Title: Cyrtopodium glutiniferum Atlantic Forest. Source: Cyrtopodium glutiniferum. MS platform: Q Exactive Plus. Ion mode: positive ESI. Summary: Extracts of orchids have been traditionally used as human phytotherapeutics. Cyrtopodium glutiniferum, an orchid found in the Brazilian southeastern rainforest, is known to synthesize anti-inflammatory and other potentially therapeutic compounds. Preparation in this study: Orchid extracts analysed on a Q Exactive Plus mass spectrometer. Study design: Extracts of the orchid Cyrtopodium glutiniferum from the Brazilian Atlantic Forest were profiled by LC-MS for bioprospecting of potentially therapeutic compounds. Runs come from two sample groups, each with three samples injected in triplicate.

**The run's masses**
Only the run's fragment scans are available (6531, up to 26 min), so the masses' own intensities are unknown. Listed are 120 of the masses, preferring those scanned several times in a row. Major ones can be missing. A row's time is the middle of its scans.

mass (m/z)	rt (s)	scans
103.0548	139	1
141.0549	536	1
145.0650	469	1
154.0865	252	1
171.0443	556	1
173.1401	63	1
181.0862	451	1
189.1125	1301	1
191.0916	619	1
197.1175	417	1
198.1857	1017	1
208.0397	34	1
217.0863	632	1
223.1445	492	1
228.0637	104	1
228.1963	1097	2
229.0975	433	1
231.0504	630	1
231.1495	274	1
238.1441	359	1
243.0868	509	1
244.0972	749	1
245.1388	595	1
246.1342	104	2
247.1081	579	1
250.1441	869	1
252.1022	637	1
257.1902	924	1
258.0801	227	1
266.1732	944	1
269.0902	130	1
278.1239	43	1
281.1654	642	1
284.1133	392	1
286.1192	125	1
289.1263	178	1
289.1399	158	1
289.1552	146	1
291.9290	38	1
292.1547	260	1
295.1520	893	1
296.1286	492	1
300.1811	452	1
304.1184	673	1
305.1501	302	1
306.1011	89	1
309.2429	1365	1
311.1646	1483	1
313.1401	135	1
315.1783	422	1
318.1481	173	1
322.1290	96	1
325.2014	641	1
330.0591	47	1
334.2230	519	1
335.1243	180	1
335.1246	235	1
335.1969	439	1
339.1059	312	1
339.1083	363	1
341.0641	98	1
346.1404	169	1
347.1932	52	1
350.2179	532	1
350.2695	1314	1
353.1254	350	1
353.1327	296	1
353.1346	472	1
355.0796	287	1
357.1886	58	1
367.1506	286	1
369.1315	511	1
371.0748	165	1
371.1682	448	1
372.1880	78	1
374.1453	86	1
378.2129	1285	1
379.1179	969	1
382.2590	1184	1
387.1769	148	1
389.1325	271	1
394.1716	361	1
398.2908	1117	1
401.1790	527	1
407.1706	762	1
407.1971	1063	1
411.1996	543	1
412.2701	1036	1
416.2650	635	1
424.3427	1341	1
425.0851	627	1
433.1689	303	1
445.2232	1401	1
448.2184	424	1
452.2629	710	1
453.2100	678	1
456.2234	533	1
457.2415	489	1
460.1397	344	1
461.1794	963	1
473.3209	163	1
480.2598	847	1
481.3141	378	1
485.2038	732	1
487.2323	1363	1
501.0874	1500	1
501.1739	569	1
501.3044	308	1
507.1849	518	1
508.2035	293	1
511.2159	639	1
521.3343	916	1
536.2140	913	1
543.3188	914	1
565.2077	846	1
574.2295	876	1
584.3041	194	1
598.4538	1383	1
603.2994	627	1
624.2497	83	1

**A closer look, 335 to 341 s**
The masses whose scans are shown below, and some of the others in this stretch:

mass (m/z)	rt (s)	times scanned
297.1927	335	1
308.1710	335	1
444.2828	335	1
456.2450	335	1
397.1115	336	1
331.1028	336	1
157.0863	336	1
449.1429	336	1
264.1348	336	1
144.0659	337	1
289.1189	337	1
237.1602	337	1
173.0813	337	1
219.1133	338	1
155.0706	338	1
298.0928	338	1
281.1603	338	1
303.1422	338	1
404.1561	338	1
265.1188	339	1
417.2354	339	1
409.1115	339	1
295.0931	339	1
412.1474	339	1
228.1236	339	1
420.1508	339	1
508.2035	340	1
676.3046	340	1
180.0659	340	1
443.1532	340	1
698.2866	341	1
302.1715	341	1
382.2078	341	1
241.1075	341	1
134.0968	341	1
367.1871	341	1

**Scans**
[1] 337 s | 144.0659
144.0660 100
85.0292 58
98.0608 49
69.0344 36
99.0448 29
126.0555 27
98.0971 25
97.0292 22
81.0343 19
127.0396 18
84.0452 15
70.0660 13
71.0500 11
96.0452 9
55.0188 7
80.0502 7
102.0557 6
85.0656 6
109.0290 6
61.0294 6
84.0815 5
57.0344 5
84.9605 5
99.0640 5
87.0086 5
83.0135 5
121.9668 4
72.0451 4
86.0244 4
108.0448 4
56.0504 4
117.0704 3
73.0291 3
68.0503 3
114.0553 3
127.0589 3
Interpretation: Composition C6H10NO3+; not identified further.
Fragment ions: 55.0188 C3H3O+ (loss of C3H7NO2); 56.0504 C3H6N+ (loss of C3H4O3); 57.0344 C3H5O+ (loss of C3H5NO2); 61.0294 C2H5O2+ (loss of C4H5NO); 68.0503 C4H6N+ (loss of C2H4O3); 69.0344 C4H5O+ (loss of C2H5NO2); 70.0660 C4H8N+ (loss of C2H2O3); 71.0500 C4H7O+ (loss of C2H3NO2); 72.0451 C3H6NO+ (loss of C3H4O2); 73.0291 C3H5O2+ (loss of C3H5NO); 80.0502 C5H6N+ (loss of CH2O2 + H2O); 81.0343 C5H5O+ (loss of CH5NO2); 83.0135 C4H3O2+ (loss of C2H7NO); 84.0452 C4H6NO+ (loss of C2H4O2); 85.0292 C4H5O2+ (loss of C2H5NO); 85.0656 C5H9O+ (loss of CHNO2); 86.0244 C3H4NO2+ (loss of C3H6O); 87.0086 C3H3O3+ (loss of C3H7N); 96.0452 C5H6NO+ (loss of CH4O2); 97.0292 C5H5O2+ (loss of CH5NO); 98.0608 C5H8NO+ (loss of CH2O2); 99.0448 C5H7O2+ (loss of CH3NO); 102.0557 C4H8NO2+ (loss of C2H2O); 108.0448 C6H6NO+ (loss of 2 H2O); 109.0290 C6H5O2+ (loss of H2O + NH3); 114.0553 C5H8NO2+ (loss of CH2O); 126.0555 C6H8NO2+ (loss of H2O); 127.0396 C6H7O3+ (loss of NH3); 144.0660 C6H10NO3+ precursor

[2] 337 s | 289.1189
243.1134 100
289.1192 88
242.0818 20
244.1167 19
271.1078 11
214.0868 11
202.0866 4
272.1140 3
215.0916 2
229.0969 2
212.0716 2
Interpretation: Ion C15H17N2O4+, likely [M+H]+ of C15H16N2O4; structure open.
Chance of each structure for C15H16N2O4 [M+H]+: C=C1C2=C(C(=O)C(C)=C(OC)C2=O)N2CC3C(N3C)C12O (6%); O=C1CNC2(O)C3Cc4ccc(O)c5c4C2(CCN3)C1O5 (4%); none of these (90%)
Fragment ions: 202.0866 C12H12NO2+ (loss of C3H5NO2); 214.0868 C13H12NO2+ (loss of C2H5NO2); 242.0818 C14H12NO3+ (loss of CH5NO); 243.1134 C14H15N2O2+ (loss of CH2O2); 289.1192 C15H17N2O4+ precursor

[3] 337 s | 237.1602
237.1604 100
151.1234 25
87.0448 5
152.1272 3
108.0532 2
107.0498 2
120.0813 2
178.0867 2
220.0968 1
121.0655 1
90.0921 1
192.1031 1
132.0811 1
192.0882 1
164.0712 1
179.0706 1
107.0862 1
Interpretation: Composition C13H21N2O2+; not identified further.
Fragment ions: 87.0448 C4H7O2+; 107.0498 C7H7O+; 120.0813 C8H10N+; 121.0655 C8H9O+; 151.1234 C9H15N2+ (loss of C4H6O2); 178.0867 C10H12NO2+ (loss of C3H9N); 237.1604 C13H21N2O2+ precursor

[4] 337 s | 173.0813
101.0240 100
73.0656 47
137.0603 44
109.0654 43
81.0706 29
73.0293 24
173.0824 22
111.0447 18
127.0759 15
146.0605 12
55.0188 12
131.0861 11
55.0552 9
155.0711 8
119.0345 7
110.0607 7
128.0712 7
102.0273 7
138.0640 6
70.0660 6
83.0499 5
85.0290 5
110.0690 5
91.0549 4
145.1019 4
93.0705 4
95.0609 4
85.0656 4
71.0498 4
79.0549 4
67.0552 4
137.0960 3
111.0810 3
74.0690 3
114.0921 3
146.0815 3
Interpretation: Composition C8H13O4+; not identified further.
Fragment ions: 55.0188 C3H3O+; 55.0552 C4H7+; 73.0293 C3H5O2+; 73.0656 C4H9O+; 81.0706 C6H9+ (loss of C2H4O4); 83.0499 C5H7O+ (loss of C3H6O3); 85.0290 C4H5O2+ (loss of C4H8O2); 91.0549 C7H7+; 93.0705 C7H9+ (loss of CH4O4); 101.0240 C4H5O3+ (loss of C4H8O); 109.0654 C7H9O+ (loss of CH2O2 + H2O); 111.0447 C6H7O2+ (loss of C2H6O2); 119.0345 C4H7O4+ (loss of C4H6); 127.0759 C7H11O2+ (loss of CH2O2); 137.0603 C8H9O2+ (loss of 2 H2O); 155.0711 C8H11O3+ (loss of H2O); 173.0824 C8H13O4+ precursor

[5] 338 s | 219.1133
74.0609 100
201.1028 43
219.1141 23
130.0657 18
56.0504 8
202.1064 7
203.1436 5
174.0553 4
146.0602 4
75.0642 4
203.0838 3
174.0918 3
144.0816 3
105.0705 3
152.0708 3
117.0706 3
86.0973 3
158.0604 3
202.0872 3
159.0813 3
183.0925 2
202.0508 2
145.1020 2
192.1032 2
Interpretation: Ion C12H15N2O2+, likely [M+H]+ of C12H14N2O2; structure open.
Chance of each structure for C12H14N2O2 [M+H]+: 2-(2-hydroxyethylamino)-1-(1H-indol-3-yl)ethanone, O=C(CNCCO)c1c[nH]c2ccccc12 (37%); none of these (63%)
Fragment ions: 56.0504 C3H6N+; 74.0609 C3H8NO+; 130.0657 C9H8N+ (loss of C3H7NO2); 201.1028 C12H13N2O+ (loss of H2O); 219.1141 C12H15N2O2+ precursor

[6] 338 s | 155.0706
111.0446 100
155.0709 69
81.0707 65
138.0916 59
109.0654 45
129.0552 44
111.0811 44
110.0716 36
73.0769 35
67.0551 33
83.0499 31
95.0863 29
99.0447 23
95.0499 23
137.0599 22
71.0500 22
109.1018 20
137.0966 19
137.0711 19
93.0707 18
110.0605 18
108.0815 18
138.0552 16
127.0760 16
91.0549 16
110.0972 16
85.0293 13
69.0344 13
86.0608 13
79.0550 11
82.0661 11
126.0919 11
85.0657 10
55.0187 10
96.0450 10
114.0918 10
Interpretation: Composition C8H11O3+; not identified further. May be an in-source fragment.
Fragment ions: 55.0187 C3H3O+; 67.0551 C5H7+ (loss of C3H4O3); 69.0344 C4H5O+ (loss of C4H6O2); 71.0500 C4H7O+ (loss of C4H4O2); 79.0550 C6H7+ (loss of C2H4O3); 81.0707 C6H9+ (loss of C2H2O3); 83.0499 C5H7O+ (loss of C3H4O2); 85.0293 C4H5O2+ (loss of C4H6O); 85.0657 C5H9O+ (loss of C3H2O2); 91.0549 C7H7+ (loss of CH2O2 + H2O); 93.0707 C7H9+ (loss of CH2O3); 95.0499 C6H7O+ (loss of C2H4O2); 99.0447 C5H7O2+ (loss of C3H4O); 109.0654 C7H9O+ (loss of CH2O2); 111.0446 C6H7O2+ (loss of C2H4O); 111.0811 C7H11O+ (loss of CO2); 127.0760 C7H11O2+ (loss of CO); 129.0552 C6H9O3+ (loss of C2H2); 137.0599 C8H9O2+ (loss of H2O); 155.0709 C8H11O3+ precursor

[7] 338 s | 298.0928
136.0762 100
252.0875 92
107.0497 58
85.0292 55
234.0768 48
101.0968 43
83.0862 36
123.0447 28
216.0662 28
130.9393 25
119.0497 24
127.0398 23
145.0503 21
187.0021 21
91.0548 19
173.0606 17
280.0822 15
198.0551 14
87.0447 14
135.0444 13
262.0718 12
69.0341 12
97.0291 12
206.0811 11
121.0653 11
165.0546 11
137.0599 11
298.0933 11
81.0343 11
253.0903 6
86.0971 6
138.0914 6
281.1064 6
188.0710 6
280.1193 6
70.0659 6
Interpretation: Composition C13H16NO7+; not identified further. Class: Carboxylic acids and derivatives.
Fragment ions: 69.0341 C4H5O+; 70.0659 C4H8N+; 81.0343 C5H5O+; 83.0862 C6H11+; 85.0292 C4H5O2+; 86.0971 C5H12N+; 87.0447 C4H7O2+; 91.0548 C7H7+; 97.0291 C5H5O2+; 107.0497 C7H7O+; 119.0497 C8H7O+; 121.0653 C8H9O+; 123.0447 C7H7O2+; 127.0398 C6H7O3+; 135.0444 C8H7O2+; 136.0762 C8H10NO+; 137.0599 C8H9O2+; 138.0914 C8H12NO+; 145.0503 C6H9O4+; 165.0546 C9H9O3+; 173.0606 C11H9O2+; 188.0710 C11H10NO2+; 198.0551 C12H8NO2+; 216.0662 C12H10NO3+; 234.0768 C12H12NO4+ (loss of CH2O2 + H2O); 252.0875 C12H14NO5+ (loss of CH2O2); 262.0718 C13H12NO5+ (loss of 2 H2O); 280.0822 C13H14NO6+ (loss of H2O); 298.0933 C13H16NO7+ precursor

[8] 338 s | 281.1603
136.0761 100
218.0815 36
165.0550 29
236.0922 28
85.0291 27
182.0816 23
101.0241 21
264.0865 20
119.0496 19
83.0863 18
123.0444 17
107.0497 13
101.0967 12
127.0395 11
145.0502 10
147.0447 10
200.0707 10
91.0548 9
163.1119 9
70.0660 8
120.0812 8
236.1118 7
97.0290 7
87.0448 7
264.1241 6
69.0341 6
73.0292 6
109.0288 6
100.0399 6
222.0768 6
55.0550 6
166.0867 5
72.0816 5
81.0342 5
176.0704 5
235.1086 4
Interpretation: Neutral losses: C6H12O6 to 101.0967. Low-mass fragments fit 136.0761 C8H10NO+, 120.0812 C8H10N+, 101.0967 C6H13O+, 100.0399 C4H6NO2+, 87.0448 C4H7O2+, 83.0863 C6H11+, 73.0292 C3H5O2+, 72.0816 C4H10N+, 69.0341 C4H5O+. Often a marker: 136.0761 (tyrosine immonium); isomers are possible. Formula: undetermined. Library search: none.

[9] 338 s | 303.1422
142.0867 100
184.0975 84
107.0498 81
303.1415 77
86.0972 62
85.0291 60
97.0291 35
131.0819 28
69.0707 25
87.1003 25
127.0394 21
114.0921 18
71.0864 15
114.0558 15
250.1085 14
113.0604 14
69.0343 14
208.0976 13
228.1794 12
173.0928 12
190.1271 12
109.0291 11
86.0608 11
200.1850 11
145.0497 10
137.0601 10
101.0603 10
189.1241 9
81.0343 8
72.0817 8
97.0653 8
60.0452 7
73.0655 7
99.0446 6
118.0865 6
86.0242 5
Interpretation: Low-mass fragments fit 173.0928 C7H13N2O3+, 142.0867 C7H12NO2+, 131.0819 C5H11N2O2+, 118.0865 C5H12NO2+, 114.0921 C6H12NO+, 114.0558 C5H8NO2+, 113.0604 C6H9O2+, 109.0291 C6H5O2+, 107.0498 C7H7O+, 101.0603 C5H9O2+, 99.0446 C5H7O2+, 97.0653 C6H9O+, 97.0291 C5H5O2+, 86.0972 C5H12N+, 86.0608 C4H8NO+, 86.0242 C3H4NO2+, 85.0291 C4H5O2+, 81.0343 C5H5O+, 73.0655 C4H9O+, 69.0707 C5H9+, 69.0343 C4H5O+, 60.0452 C2H6NO+. Often a marker: 86.0972 (leucine or isoleucine immonium); isomers are possible. Formula: undetermined. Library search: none.

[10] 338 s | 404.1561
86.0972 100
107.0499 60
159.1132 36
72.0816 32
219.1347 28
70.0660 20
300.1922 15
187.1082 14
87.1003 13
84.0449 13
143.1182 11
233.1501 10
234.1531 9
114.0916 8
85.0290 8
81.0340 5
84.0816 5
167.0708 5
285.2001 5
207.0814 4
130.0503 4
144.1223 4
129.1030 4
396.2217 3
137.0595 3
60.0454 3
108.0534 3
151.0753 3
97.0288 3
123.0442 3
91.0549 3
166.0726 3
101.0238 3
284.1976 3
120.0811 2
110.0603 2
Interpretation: Tentative composition C17H26NO10+. Another ion of the same compound would help confirm this.
Fragment ions: 70.0660 C4H8N+; 72.0816 C4H10N+; 81.0340 C5H5O+; 84.0449 C4H6NO+; 84.0816 C5H10N+; 85.0290 C4H5O2+; 86.0972 C5H12N+; 107.0499 C7H7O+; 114.0916 C6H12NO+; 167.0708 C9H11O3+

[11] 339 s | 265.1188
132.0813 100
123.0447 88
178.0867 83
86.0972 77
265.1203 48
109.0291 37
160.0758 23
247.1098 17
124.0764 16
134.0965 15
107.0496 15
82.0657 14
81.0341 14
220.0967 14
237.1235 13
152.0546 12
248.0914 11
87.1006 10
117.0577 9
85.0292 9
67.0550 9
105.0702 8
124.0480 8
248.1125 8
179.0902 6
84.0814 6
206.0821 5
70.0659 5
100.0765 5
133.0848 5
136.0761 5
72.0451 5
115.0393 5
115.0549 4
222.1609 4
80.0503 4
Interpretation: Ion C13H17N2O4+, likely [M+H]+ of C13H16N2O4; structure open.
Chance of each structure for C13H16N2O4 [M+H]+: N-gamma-Acetyl-N-2-formyl-5-methoxykynurenamine, COc1ccc(NC=O)c(C(=O)CCNC(C)=O)c1 (9%); O=C(O)C(CO)NC(=O)C1Cc2ccccc2CN1 (8%); none of these (83%)
Fragment ions: 67.0550 C5H7+; 70.0659 C4H8N+; 72.0451 C3H6NO+; 80.0503 C5H6N+; 81.0341 C5H5O+; 82.0657 C5H8N+; 84.0814 C5H10N+; 85.0292 C4H5O2+; 86.0972 C5H12N+; 100.0765 C5H10NO+; 105.0702 C8H9+; 107.0496 C7H7O+; 109.0291 C6H5O2+; 115.0393 C5H7O3+; 115.0549 C9H7+; 123.0447 C7H7O2+; 124.0764 C7H10NO+; 132.0813 C9H10N+; 134.0965 C9H12N+; 136.0761 C8H10NO+; 160.0758 C10H10NO+; 178.0867 C10H12NO2+ (loss of C3H5NO2); 206.0821 C11H12NO3+ (loss of C2H5NO); 247.1098 C13H15N2O3+ (loss of H2O); 265.1203 C13H17N2O4+ precursor

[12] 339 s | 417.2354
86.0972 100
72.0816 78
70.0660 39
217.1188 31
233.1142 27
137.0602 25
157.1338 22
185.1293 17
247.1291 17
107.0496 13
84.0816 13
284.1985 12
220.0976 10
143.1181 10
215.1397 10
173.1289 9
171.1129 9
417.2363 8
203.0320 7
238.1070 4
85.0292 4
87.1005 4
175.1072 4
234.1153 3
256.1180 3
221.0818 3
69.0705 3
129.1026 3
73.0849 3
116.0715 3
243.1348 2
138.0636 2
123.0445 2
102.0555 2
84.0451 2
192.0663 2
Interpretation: Ion C18H33N4O7+, likely [M+H]+ of C18H32N4O7; structure open. Class: Polypeptides.
Fragment ions: 70.0660 C4H8N+; 72.0816 C4H10N+; 84.0816 C5H10N+; 86.0972 C5H12N+; 107.0496 C7H7O+; 137.0602 C8H9O2+; 143.1181 C7H15N2O+; 157.1338 C8H17N2O+; 171.1129 C8H15N2O2+; 173.1289 C8H17N2O2+; 185.1293 C9H17N2O2+; 215.1397 C10H19N2O3+; 217.1188 C9H17N2O4+; 220.0976 C12H14NO3+; 233.1142 C9H17N2O5+; 247.1291 C10H19N2O5+; 284.1985 C14H26N3O3+; 417.2363 C18H33N4O7+ precursor

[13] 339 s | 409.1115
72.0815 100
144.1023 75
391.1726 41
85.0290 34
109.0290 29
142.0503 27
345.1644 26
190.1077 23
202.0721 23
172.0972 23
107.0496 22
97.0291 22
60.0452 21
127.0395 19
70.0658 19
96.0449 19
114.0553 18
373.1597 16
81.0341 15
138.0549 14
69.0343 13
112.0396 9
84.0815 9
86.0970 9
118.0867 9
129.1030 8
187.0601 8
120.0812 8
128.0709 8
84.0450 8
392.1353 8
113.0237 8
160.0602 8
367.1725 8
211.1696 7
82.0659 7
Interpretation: Low-mass fragments fit 172.0972 C8H14NO3+, 144.1023 C7H14NO2+, 142.0503 C6H8NO3+, 129.1030 C6H13N2O+, 128.0709 C6H10NO2+, 127.0395 C6H7O3+, 120.0812 C8H10N+, 118.0867 C5H12NO2+, 114.0553 C5H8NO2+, 113.0237 C5H5O3+, 112.0396 C5H6NO2+, 109.0290 C6H5O2+, 107.0496 C7H7O+, 97.0291 C5H5O2+, 96.0449 C5H6NO+, 86.0970 C5H12N+, 85.0290 C4H5O2+, 84.0815 C5H10N+, 84.0450 C4H6NO+, 82.0659 C5H8N+, 81.0341 C5H5O+, 72.0815 C4H10N+, 70.0658 C4H8N+. Often a marker: 70.0658 (proline immonium); isomers are possible. Formula: undetermined. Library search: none.

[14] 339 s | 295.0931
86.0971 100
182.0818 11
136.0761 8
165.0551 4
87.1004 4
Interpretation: Tentative composition C13H15N2O6+. A better scan would help confirm this.

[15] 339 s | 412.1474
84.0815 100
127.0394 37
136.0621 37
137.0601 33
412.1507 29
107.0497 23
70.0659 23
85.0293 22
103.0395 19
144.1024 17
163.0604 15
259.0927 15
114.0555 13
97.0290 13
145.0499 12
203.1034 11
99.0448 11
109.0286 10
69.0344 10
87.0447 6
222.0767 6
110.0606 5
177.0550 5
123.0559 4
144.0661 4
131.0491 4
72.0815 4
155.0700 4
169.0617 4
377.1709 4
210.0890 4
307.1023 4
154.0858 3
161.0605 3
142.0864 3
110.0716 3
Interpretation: Low-mass fragments fit 144.1024 C7H14NO2+, 136.0621 C5H6N5+, 127.0394 C6H7O3+, 114.0555 C5H8NO2+, 110.0606 C6H8NO+, 109.0286 C6H5O2+, 107.0497 C7H7O+, 103.0395 C4H7O3+, 99.0448 C5H7O2+, 97.0290 C5H5O2+, 87.0447 C4H7O2+, 85.0293 C4H5O2+, 84.0815 C5H10N+, 70.0659 C4H8N+. Often a marker: 136.0621 (protonated adenine), 84.0815 (lysine or pipecolate immonium), 70.0659 (proline immonium); isomers are possible. Ranked ion formulas (unconfirmed): C16H22N5O8+ 0.20. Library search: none.

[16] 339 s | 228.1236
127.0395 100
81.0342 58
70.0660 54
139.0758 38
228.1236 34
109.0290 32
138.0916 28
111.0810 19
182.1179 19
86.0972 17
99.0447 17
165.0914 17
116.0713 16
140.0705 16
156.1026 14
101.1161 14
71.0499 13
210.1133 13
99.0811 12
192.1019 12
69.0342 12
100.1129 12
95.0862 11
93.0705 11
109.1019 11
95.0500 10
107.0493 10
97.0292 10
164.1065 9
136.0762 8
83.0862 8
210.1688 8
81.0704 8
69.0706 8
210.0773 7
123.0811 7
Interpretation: Composition C11H18NO4+; not identified further.
Fragment ions: 69.0342 C4H5O+; 69.0706 C5H9+; 70.0660 C4H8N+; 71.0499 C4H7O+; 81.0342 C5H5O+; 81.0704 C6H9+; 83.0862 C6H11+; 86.0972 C5H12N+; 93.0705 C7H9+; 95.0500 C6H7O+; 95.0862 C7H11+; 97.0292 C5H5O2+; 99.0447 C5H7O2+; 99.0811 C6H11O+; 100.1129 C6H14N+; 107.0493 C7H7O+; 109.0290 C6H5O2+; 109.1019 C8H13+; 111.0810 C7H11O+; 116.0713 C5H10NO2+; 123.0811 C8H11O+; 127.0395 C6H7O3+; 136.0762 C8H10NO+ (loss of C3H8O3); 138.0916 C8H12NO+ (loss of C3H6O3); 139.0758 C8H11O2+ (loss of C3H7NO2); 140.0705 C7H10NO2+ (loss of C4H8O2); 156.1026 C8H14NO2+ (loss of C3H4O2); 165.0914 C10H13O2+ (loss of CH5NO2); 182.1179 C10H16NO2+ (loss of CH2O2); 192.1019 C11H14NO2+ (loss of 2 H2O); 210.1133 C11H16NO3+ (loss of H2O); 228.1236 C11H18NO4+ precursor

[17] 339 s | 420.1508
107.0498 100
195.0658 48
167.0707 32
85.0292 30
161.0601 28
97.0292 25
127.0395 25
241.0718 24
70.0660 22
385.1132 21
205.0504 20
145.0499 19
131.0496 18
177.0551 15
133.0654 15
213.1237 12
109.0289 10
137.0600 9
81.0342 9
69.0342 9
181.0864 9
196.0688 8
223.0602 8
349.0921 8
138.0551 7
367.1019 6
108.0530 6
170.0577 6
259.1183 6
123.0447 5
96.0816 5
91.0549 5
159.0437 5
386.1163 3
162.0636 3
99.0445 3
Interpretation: Composition C17H26NO11+; not identified further.
Fragment ions: 69.0342 C4H5O+; 81.0342 C5H5O+; 85.0292 C4H5O2+; 91.0549 C7H7+; 97.0292 C5H5O2+; 107.0498 C7H7O+; 109.0289 C6H5O2+; 123.0447 C7H7O2+; 127.0395 C6H7O3+; 131.0496 C9H7O+; 133.0654 C9H9O+; 137.0600 C8H9O2+; 145.0499 C6H9O4+; 161.0601 C10H9O2+; 167.0707 C9H11O3+; 177.0551 C10H9O3+; 181.0864 C10H13O3+; 195.0658 C10H11O4+; 205.0504 C11H9O4+; 241.0718 C11H13O6+; 259.1183 C12H19O6+

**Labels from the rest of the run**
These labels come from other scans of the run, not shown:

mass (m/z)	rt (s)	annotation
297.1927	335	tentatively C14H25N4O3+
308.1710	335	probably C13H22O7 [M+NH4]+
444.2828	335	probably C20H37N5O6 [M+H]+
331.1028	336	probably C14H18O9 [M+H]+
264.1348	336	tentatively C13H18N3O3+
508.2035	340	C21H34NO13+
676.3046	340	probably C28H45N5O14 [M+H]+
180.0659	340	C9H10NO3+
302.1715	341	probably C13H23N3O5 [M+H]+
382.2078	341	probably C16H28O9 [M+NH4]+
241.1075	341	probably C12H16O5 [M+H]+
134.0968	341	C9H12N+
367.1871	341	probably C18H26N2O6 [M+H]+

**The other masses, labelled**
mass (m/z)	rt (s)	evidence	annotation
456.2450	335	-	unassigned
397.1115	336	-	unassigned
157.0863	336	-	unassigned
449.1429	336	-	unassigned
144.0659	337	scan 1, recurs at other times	C6H10NO3+ (perhaps background, or a peak's tail)
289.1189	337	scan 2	probably C15H16N2O4 [M+H]+
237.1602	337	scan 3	C13H21N2O2+
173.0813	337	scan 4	C8H13O4+
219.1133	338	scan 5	probably C12H14N2O2 [M+H]+
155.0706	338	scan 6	C8H11O3+
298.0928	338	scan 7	C13H16NO7+
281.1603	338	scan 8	unassigned
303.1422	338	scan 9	unassigned
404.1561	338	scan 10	tentatively C17H26NO10+
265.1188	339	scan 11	probably C13H16N2O4 [M+H]+
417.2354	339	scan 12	probably C18H32N4O7 [M+H]+
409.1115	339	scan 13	unassigned
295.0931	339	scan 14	tentatively C13H15N2O6+
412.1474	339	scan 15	unassigned
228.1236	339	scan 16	C11H18NO4+
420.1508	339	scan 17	C17H26NO11+
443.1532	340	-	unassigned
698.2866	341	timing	probably [M+Na]+ of the molecule that gives 676.3046 (C28H45N5O14)

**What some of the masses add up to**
- At 340 s, 2 masses probably come from one molecule, C28H45N5O14: 676.3046 [M+H]+ and 698.2866 [M+Na]+.